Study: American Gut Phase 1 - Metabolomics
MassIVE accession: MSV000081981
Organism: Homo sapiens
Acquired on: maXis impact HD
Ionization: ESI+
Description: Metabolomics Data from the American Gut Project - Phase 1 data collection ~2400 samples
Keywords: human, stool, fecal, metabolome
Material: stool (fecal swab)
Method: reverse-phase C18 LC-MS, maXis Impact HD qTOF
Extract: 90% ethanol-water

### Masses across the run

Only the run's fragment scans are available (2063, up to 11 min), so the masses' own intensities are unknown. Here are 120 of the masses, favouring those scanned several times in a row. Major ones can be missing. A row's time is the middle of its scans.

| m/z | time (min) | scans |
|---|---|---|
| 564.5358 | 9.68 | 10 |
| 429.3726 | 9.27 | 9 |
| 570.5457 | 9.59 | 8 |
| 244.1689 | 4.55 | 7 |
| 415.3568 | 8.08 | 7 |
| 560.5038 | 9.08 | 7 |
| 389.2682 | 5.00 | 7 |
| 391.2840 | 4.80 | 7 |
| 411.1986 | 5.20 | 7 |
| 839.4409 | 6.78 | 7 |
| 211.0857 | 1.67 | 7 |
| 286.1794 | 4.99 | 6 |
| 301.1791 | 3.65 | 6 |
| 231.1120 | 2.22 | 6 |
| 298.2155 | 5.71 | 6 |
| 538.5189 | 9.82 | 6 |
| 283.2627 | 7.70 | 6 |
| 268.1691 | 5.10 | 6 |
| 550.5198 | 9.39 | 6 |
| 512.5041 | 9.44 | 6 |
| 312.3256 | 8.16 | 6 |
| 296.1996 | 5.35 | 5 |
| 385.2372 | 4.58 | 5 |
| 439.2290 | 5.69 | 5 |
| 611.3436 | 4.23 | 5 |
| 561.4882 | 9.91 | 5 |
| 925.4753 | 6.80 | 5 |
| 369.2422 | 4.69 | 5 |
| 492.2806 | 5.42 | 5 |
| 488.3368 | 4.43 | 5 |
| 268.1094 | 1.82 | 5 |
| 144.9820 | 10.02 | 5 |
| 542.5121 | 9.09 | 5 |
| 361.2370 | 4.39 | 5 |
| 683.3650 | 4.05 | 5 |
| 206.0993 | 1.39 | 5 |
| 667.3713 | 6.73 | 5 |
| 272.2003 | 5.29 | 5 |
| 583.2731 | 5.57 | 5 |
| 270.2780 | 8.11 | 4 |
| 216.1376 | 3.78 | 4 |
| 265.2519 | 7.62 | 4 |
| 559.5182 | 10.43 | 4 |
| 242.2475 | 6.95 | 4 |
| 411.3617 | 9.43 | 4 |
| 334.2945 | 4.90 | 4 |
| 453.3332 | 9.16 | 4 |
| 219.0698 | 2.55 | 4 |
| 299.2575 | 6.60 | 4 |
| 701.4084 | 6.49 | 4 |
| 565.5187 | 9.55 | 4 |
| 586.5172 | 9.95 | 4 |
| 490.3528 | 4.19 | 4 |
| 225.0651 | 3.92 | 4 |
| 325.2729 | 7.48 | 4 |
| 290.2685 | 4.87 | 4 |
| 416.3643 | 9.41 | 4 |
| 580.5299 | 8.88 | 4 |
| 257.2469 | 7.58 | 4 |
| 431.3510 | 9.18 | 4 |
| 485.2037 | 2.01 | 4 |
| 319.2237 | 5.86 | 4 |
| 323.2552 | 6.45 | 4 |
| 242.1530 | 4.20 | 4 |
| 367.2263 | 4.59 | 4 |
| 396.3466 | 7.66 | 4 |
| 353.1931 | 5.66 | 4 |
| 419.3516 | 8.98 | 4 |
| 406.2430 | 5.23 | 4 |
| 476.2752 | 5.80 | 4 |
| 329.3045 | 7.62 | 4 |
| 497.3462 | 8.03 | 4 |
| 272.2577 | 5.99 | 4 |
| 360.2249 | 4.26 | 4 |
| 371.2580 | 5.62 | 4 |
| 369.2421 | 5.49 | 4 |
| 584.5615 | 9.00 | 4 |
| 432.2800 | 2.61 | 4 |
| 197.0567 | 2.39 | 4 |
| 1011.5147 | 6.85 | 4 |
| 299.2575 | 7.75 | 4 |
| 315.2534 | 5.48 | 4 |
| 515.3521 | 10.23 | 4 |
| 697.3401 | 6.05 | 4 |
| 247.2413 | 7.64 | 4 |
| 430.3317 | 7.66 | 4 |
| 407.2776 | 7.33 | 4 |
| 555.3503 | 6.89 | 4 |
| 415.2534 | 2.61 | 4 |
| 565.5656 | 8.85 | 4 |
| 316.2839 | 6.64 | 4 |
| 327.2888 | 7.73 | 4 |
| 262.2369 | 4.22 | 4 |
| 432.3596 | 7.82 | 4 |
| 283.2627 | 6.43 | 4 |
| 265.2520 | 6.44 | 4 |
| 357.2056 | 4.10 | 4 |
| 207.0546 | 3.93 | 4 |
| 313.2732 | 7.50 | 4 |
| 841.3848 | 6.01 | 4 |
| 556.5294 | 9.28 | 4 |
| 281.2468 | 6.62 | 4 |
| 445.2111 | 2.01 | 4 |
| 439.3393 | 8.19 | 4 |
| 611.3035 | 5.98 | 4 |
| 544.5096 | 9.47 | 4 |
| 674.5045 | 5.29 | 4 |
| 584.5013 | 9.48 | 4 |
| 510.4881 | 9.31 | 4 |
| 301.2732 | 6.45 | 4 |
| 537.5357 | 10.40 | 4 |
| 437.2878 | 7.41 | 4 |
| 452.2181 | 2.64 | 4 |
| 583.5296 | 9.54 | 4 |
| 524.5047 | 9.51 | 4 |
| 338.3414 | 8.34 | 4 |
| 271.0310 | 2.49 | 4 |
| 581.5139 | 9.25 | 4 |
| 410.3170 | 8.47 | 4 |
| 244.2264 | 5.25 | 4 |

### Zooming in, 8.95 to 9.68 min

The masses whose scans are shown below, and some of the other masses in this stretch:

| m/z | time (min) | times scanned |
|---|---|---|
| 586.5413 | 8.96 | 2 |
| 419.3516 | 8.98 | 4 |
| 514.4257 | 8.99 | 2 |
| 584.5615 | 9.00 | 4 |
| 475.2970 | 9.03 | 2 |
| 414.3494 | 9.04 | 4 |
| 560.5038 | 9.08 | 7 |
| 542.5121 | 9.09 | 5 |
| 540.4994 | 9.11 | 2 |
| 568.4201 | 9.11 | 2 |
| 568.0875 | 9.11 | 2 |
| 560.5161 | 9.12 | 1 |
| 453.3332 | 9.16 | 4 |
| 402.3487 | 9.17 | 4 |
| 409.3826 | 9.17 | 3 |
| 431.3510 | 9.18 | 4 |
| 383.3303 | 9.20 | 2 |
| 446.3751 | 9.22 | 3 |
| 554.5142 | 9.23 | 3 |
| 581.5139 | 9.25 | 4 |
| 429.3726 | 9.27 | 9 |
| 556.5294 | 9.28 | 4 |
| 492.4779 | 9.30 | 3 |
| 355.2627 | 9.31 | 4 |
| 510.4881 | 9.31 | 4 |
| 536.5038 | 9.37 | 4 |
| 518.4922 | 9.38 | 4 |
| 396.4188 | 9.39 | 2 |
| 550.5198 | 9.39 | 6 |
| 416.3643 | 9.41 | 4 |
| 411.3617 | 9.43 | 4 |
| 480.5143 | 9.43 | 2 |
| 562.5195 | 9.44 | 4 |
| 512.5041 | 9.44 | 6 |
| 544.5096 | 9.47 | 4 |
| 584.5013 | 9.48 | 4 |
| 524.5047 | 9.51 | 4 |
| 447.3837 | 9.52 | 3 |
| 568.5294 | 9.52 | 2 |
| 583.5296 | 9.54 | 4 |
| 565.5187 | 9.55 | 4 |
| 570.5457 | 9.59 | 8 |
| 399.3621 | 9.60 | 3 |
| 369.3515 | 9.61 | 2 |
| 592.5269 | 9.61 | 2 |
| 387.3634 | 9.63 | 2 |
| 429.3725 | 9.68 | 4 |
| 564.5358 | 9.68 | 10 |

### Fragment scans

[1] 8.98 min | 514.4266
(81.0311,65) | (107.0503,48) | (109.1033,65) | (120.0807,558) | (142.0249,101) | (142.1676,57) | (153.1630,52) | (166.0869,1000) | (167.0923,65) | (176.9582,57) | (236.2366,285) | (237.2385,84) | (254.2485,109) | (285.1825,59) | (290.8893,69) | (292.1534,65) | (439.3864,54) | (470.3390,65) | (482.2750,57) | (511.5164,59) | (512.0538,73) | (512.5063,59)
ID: Composition C33H56NO3+; not identified further. A better scan would help confirm this.

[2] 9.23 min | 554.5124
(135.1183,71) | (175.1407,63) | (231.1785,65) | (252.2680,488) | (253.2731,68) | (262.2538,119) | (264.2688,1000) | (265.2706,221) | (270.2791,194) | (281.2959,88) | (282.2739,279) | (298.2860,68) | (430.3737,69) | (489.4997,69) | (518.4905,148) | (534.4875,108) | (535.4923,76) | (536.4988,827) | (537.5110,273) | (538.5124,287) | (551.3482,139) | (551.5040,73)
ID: Likely the lipid Cer 34:1;O3 (C34H67NO4, [M+H]+).
Peak formulas, by exact mass:
252.2680 = C17H34N+
264.2688 = C18H34N+
270.2791 = C17H36NO+
518.4905 = C34H64NO2+ (2 H2O lost)

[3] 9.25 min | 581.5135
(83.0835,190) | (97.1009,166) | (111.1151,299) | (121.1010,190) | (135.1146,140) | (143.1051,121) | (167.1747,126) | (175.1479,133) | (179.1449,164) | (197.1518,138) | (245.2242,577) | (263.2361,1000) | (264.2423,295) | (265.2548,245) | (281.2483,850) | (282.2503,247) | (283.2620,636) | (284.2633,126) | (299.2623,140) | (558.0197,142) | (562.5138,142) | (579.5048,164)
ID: Composition C36H69O5+; not identified further. A better scan would help confirm this.

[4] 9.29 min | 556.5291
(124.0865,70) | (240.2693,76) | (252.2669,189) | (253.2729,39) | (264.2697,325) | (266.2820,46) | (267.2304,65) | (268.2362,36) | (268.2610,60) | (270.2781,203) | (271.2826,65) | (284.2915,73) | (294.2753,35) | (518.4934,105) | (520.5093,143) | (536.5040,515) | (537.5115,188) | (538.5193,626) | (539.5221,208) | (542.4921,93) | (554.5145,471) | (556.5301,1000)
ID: Ion C34H70NO4+, likely [M+H]+ of C34H69NO4; structure open.

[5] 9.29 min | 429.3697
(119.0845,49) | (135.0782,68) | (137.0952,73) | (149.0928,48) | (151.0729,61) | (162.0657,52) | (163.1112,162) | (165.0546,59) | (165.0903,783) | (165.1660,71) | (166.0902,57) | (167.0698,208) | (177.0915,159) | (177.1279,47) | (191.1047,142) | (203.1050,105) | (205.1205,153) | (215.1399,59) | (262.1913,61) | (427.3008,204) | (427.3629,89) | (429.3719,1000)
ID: Composition C29H49O2+; not identified further. A better scan would help confirm this.
Peak formulas, by exact mass:
119.0845 = C9H11+
137.0952 = C9H13O+
163.1112 = C11H15O+
165.0903 = C10H13O2+
203.1050 = C13H15O2+
429.3719 = precursor

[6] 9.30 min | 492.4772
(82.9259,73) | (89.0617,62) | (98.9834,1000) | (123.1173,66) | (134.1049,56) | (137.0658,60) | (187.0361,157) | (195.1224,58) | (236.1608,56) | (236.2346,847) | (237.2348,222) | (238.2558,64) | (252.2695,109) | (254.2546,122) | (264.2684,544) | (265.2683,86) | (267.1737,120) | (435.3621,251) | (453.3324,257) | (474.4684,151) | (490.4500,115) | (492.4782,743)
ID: Composition C32H62NO2+; not identified further. Some main peaks are unassigned, so the spectrum may be mixed.

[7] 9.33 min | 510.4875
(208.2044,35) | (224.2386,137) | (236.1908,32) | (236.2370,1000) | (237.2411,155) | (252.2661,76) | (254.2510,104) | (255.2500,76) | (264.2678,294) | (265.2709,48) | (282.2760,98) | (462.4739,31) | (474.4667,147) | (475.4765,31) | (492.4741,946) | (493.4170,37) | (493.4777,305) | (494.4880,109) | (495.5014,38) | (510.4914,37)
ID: Ion C32H64NO3+, likely [M+H]+ of C32H63NO3; structure open. A better scan would help confirm this.
Peak formulas, by exact mass:
236.2370 = C16H30N+
264.2678 = C18H34N+
474.4667 = C32H60NO+ (2 H2O lost)
492.4741 = C32H62NO2+ (H2O lost)
510.4914 = precursor

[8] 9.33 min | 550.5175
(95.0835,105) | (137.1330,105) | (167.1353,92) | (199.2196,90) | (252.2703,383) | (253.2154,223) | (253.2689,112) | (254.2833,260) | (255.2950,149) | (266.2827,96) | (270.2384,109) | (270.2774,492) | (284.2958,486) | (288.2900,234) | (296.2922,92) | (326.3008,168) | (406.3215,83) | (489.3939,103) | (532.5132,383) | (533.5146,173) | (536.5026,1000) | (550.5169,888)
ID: A weak lead: Cer 35:2;O2, C35H67NO3, [M+H]+.
Peak formulas, by exact mass:
137.1330 = C10H17+
253.2154 = C16H29O2+
254.2833 = C17H36N+
266.2827 = C18H36N+
270.2774 = C17H36NO+
288.2900 = C17H38NO2+
536.5026 = C34H66NO3+ (CH2 lost)
550.5169 = precursor

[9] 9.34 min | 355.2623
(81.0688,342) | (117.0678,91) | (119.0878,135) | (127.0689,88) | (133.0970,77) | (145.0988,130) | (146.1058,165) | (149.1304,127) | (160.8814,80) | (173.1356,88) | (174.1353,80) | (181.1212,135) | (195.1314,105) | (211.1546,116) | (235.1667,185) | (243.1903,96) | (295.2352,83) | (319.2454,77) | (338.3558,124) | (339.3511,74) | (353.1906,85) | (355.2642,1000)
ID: Small ions: 133.0970 C5H13N2O2+, 81.0688 C6H9+.

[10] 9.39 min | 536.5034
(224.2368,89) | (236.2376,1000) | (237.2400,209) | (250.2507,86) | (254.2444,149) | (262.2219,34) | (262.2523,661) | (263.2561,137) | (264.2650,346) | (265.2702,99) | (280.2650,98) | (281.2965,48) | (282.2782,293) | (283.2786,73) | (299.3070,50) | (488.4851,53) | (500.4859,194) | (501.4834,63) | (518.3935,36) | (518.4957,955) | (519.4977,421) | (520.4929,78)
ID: Ion C34H66NO3+, likely [M+H]+ of C34H65NO3; structure open. A better scan would help confirm this.
Peak formulas, by exact mass:
224.2368 = C15H30N+
236.2376 = C16H30N+
262.2523 = C18H32N+
282.2782 = C18H36NO+

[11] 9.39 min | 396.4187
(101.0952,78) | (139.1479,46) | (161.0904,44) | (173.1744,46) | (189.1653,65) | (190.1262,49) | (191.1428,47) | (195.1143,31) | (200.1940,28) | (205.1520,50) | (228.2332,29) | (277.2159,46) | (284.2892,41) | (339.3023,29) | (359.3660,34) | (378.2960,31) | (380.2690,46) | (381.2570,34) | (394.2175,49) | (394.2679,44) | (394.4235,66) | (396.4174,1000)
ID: Ion formula probably C26H54NO+. A better scan would help confirm this.

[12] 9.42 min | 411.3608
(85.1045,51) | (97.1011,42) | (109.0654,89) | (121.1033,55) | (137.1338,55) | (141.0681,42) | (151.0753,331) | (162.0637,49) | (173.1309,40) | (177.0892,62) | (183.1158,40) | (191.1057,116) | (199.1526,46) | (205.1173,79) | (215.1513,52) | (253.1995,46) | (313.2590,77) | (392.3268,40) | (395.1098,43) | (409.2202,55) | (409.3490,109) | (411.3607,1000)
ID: Ion formula probably C29H47O+. A better scan would help confirm this.

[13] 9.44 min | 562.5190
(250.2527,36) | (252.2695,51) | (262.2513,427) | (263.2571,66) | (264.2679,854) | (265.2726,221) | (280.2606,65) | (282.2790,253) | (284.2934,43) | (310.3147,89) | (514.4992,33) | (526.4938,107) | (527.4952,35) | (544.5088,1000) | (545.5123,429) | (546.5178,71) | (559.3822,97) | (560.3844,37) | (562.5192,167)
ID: [M+H]+ of Cer 36:3;O2, C36H67NO3 (rule-based lipid annotation).
Peak formulas, by exact mass:
262.2513 = C18H32N+
264.2679 = C18H34N+
282.2790 = C18H36NO+
284.2934 = C18H38NO+
544.5088 = C36H66NO2+ (H2O lost)
562.5192 = precursor

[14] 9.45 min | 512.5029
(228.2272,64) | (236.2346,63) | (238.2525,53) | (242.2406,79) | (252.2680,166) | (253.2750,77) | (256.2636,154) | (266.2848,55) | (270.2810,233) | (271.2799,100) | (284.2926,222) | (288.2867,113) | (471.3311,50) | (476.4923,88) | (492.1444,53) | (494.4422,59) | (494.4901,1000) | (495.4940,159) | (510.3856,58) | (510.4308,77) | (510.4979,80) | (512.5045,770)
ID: Ion C32H66NO3+, likely [M+H]+ of C32H65NO3; structure open. Likely class: Sphingolipids.
Peak formulas, by exact mass:
238.2525 = C16H32N+
252.2680 = C17H34N+
256.2636 = C16H34NO+
284.2926 = C18H38NO+
494.4901 = C32H64NO2+ (H2O lost)
512.5045 = precursor

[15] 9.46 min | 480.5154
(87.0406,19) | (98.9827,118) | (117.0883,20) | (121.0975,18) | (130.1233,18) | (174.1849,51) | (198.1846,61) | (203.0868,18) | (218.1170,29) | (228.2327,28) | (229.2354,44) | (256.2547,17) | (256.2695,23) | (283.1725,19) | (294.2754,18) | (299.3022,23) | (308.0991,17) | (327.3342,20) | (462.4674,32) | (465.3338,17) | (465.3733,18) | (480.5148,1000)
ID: Ion formula probably C32H66NO+. A better scan would help confirm this.

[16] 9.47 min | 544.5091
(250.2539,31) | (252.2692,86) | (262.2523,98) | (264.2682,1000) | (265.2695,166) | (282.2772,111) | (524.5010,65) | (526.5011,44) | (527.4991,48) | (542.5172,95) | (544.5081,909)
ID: Comes out with scan 13, and together they fit one molecule, C36H67NO3, as [M+H]+ there and [M+H-H2O]+ here. So this ion is probably C36H66NO2+.
Peak formulas, by exact mass:
262.2523 = C18H32N+
264.2682 = C18H34N+
282.2772 = C18H36NO+
544.5081 = precursor

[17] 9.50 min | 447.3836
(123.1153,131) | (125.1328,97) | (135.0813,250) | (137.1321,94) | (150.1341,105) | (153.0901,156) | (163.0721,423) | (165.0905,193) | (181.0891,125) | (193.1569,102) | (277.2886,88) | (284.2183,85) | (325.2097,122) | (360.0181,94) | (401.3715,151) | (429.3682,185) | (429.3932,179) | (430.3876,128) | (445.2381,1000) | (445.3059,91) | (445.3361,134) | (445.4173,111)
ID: Ion formula probably C29H51O3+. Some main peaks are unassigned, so the spectrum may be mixed.

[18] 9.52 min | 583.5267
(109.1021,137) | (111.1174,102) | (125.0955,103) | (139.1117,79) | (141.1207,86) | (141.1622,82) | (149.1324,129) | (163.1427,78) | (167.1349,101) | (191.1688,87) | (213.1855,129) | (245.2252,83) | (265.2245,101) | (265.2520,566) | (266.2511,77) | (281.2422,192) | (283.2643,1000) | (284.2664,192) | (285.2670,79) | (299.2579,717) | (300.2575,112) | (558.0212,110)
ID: Composition C36H71O5+; not identified further. A better scan would help confirm this.

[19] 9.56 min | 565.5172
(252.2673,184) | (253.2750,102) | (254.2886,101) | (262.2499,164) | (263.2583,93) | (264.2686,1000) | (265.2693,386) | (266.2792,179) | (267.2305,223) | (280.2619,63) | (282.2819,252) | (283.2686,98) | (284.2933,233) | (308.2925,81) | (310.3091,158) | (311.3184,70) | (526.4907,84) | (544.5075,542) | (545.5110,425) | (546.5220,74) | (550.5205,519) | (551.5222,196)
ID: Composition C36H69O4+; not identified further. A better scan would help confirm this. Some main peaks are unassigned, so the spectrum may be mixed.

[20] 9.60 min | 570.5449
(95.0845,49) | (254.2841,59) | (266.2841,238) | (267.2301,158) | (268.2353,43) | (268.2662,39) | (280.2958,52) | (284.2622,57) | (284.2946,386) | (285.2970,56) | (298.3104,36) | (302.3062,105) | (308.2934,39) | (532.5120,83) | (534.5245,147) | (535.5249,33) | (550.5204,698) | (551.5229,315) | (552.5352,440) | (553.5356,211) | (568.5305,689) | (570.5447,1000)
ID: Composition C35H72NO4+; not identified further.

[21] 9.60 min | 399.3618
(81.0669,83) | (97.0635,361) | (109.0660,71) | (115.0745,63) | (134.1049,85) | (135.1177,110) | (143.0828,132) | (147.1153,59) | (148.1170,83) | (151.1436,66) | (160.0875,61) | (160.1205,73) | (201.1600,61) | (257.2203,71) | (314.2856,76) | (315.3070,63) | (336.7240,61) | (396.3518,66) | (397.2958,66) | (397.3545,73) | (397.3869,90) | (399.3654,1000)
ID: Unassigned.

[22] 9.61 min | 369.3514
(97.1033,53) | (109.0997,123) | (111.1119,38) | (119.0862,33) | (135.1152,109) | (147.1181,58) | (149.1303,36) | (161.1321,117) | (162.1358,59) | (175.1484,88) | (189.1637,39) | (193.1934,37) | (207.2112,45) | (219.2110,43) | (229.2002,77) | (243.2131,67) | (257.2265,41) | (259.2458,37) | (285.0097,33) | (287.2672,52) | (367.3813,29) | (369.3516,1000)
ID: Composition C27H45+; not identified further.

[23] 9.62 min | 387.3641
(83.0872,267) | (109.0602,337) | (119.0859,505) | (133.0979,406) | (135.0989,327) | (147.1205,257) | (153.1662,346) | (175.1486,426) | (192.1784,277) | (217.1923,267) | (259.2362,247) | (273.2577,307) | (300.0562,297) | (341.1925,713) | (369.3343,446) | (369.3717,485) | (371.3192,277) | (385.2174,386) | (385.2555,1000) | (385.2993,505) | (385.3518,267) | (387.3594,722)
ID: Ion formula probably C24H51OS+. A better scan would help confirm this.

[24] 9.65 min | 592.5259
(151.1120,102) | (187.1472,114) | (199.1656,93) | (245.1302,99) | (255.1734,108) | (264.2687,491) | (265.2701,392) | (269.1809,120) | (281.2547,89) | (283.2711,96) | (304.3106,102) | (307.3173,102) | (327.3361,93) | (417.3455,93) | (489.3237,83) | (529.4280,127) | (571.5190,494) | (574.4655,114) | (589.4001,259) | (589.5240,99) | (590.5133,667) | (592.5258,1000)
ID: Composition C35H71NNaO4+; not identified further. Another ion of the same compound would help confirm this.

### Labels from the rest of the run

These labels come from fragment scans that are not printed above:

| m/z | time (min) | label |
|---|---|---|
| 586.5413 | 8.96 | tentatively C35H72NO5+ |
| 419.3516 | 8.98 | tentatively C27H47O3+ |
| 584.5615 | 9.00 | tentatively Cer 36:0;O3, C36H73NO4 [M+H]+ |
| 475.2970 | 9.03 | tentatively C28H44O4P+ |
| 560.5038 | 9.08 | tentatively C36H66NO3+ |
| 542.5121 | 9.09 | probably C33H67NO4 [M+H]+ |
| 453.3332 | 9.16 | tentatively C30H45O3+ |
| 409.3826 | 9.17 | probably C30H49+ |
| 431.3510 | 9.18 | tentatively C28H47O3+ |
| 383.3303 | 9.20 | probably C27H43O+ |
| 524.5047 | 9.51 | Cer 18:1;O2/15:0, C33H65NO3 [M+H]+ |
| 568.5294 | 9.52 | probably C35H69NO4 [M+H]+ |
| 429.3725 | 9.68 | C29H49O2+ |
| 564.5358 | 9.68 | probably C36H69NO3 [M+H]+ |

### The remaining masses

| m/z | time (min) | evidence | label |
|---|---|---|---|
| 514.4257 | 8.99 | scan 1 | probably C33H56NO3+ |
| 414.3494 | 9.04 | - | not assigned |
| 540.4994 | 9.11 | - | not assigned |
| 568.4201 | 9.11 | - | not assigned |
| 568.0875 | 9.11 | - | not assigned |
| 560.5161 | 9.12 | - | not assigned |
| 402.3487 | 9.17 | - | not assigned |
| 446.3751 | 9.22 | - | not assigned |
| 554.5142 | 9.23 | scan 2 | likely Cer 34:1;O3, C34H67NO4 [M+H]+ |
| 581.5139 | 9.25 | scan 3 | probably C36H69O5+ |
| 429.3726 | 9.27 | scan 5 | probably C29H49O2+ |
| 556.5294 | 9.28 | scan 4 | probably C34H69NO4 [M+H]+ |
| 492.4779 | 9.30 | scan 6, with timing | probably [M+H-H2O]+ of the molecule that gives 510.4881 (C32H63NO3) |
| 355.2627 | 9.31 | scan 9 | not assigned |
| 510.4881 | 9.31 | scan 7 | probably C32H63NO3 [M+H]+ |
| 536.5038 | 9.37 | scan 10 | probably C34H65NO3 [M+H]+ |
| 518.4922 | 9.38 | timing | probably [M+H-H2O]+ of the molecule that gives 536.5038 (C34H65NO3) |
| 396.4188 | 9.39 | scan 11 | tentatively C26H54NO+ |
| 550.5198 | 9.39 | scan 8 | tentatively Cer 35:2;O2, C35H67NO3 [M+H]+ |
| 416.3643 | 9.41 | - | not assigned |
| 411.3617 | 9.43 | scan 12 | tentatively C29H47O+ |
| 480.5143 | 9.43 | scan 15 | tentatively C32H66NO+ |
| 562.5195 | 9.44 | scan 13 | Cer 36:3;O2, C36H67NO3 [M+H]+ |
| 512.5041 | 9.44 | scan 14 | probably C32H65NO3 [M+H]+ |
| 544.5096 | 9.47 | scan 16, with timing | probably [M+H-H2O]+ of the molecule that gives 562.5195 (Cer 36:3;O2) |
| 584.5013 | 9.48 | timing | probably [M+Na]+ of the molecule that gives 562.5195 (Cer 36:3;O2) |
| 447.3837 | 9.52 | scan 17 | tentatively C29H51O3+ (the spectrum may be mixed) |
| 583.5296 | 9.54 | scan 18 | probably C36H71O5+ |
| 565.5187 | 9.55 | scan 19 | probably C36H69O4+ (the spectrum may be mixed) |
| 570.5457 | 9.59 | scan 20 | probably C35H72NO4+ |
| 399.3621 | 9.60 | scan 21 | not assigned |
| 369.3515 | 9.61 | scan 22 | probably C27H45+ |
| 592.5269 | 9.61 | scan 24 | probably C35H71NNaO4+ |
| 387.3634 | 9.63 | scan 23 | tentatively C24H51OS+ |

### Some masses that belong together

- At 9.31 min, 2 masses probably come from one molecule, C32H63NO3: 510.4881 [M+H]+ and 492.4779 [M+H-H2O]+.
- At 9.37 min, 2 masses probably come from one molecule, C34H65NO3: 536.5038 [M+H]+ and 518.4922 [M+H-H2O]+.
- At 9.44 min, 3 masses probably come from one molecule, Cer 36:3;O2 (C36H67NO3): 562.5195 [M+H]+, 584.5013 [M+Na]+ and 544.5096 [M+H-H2O]+.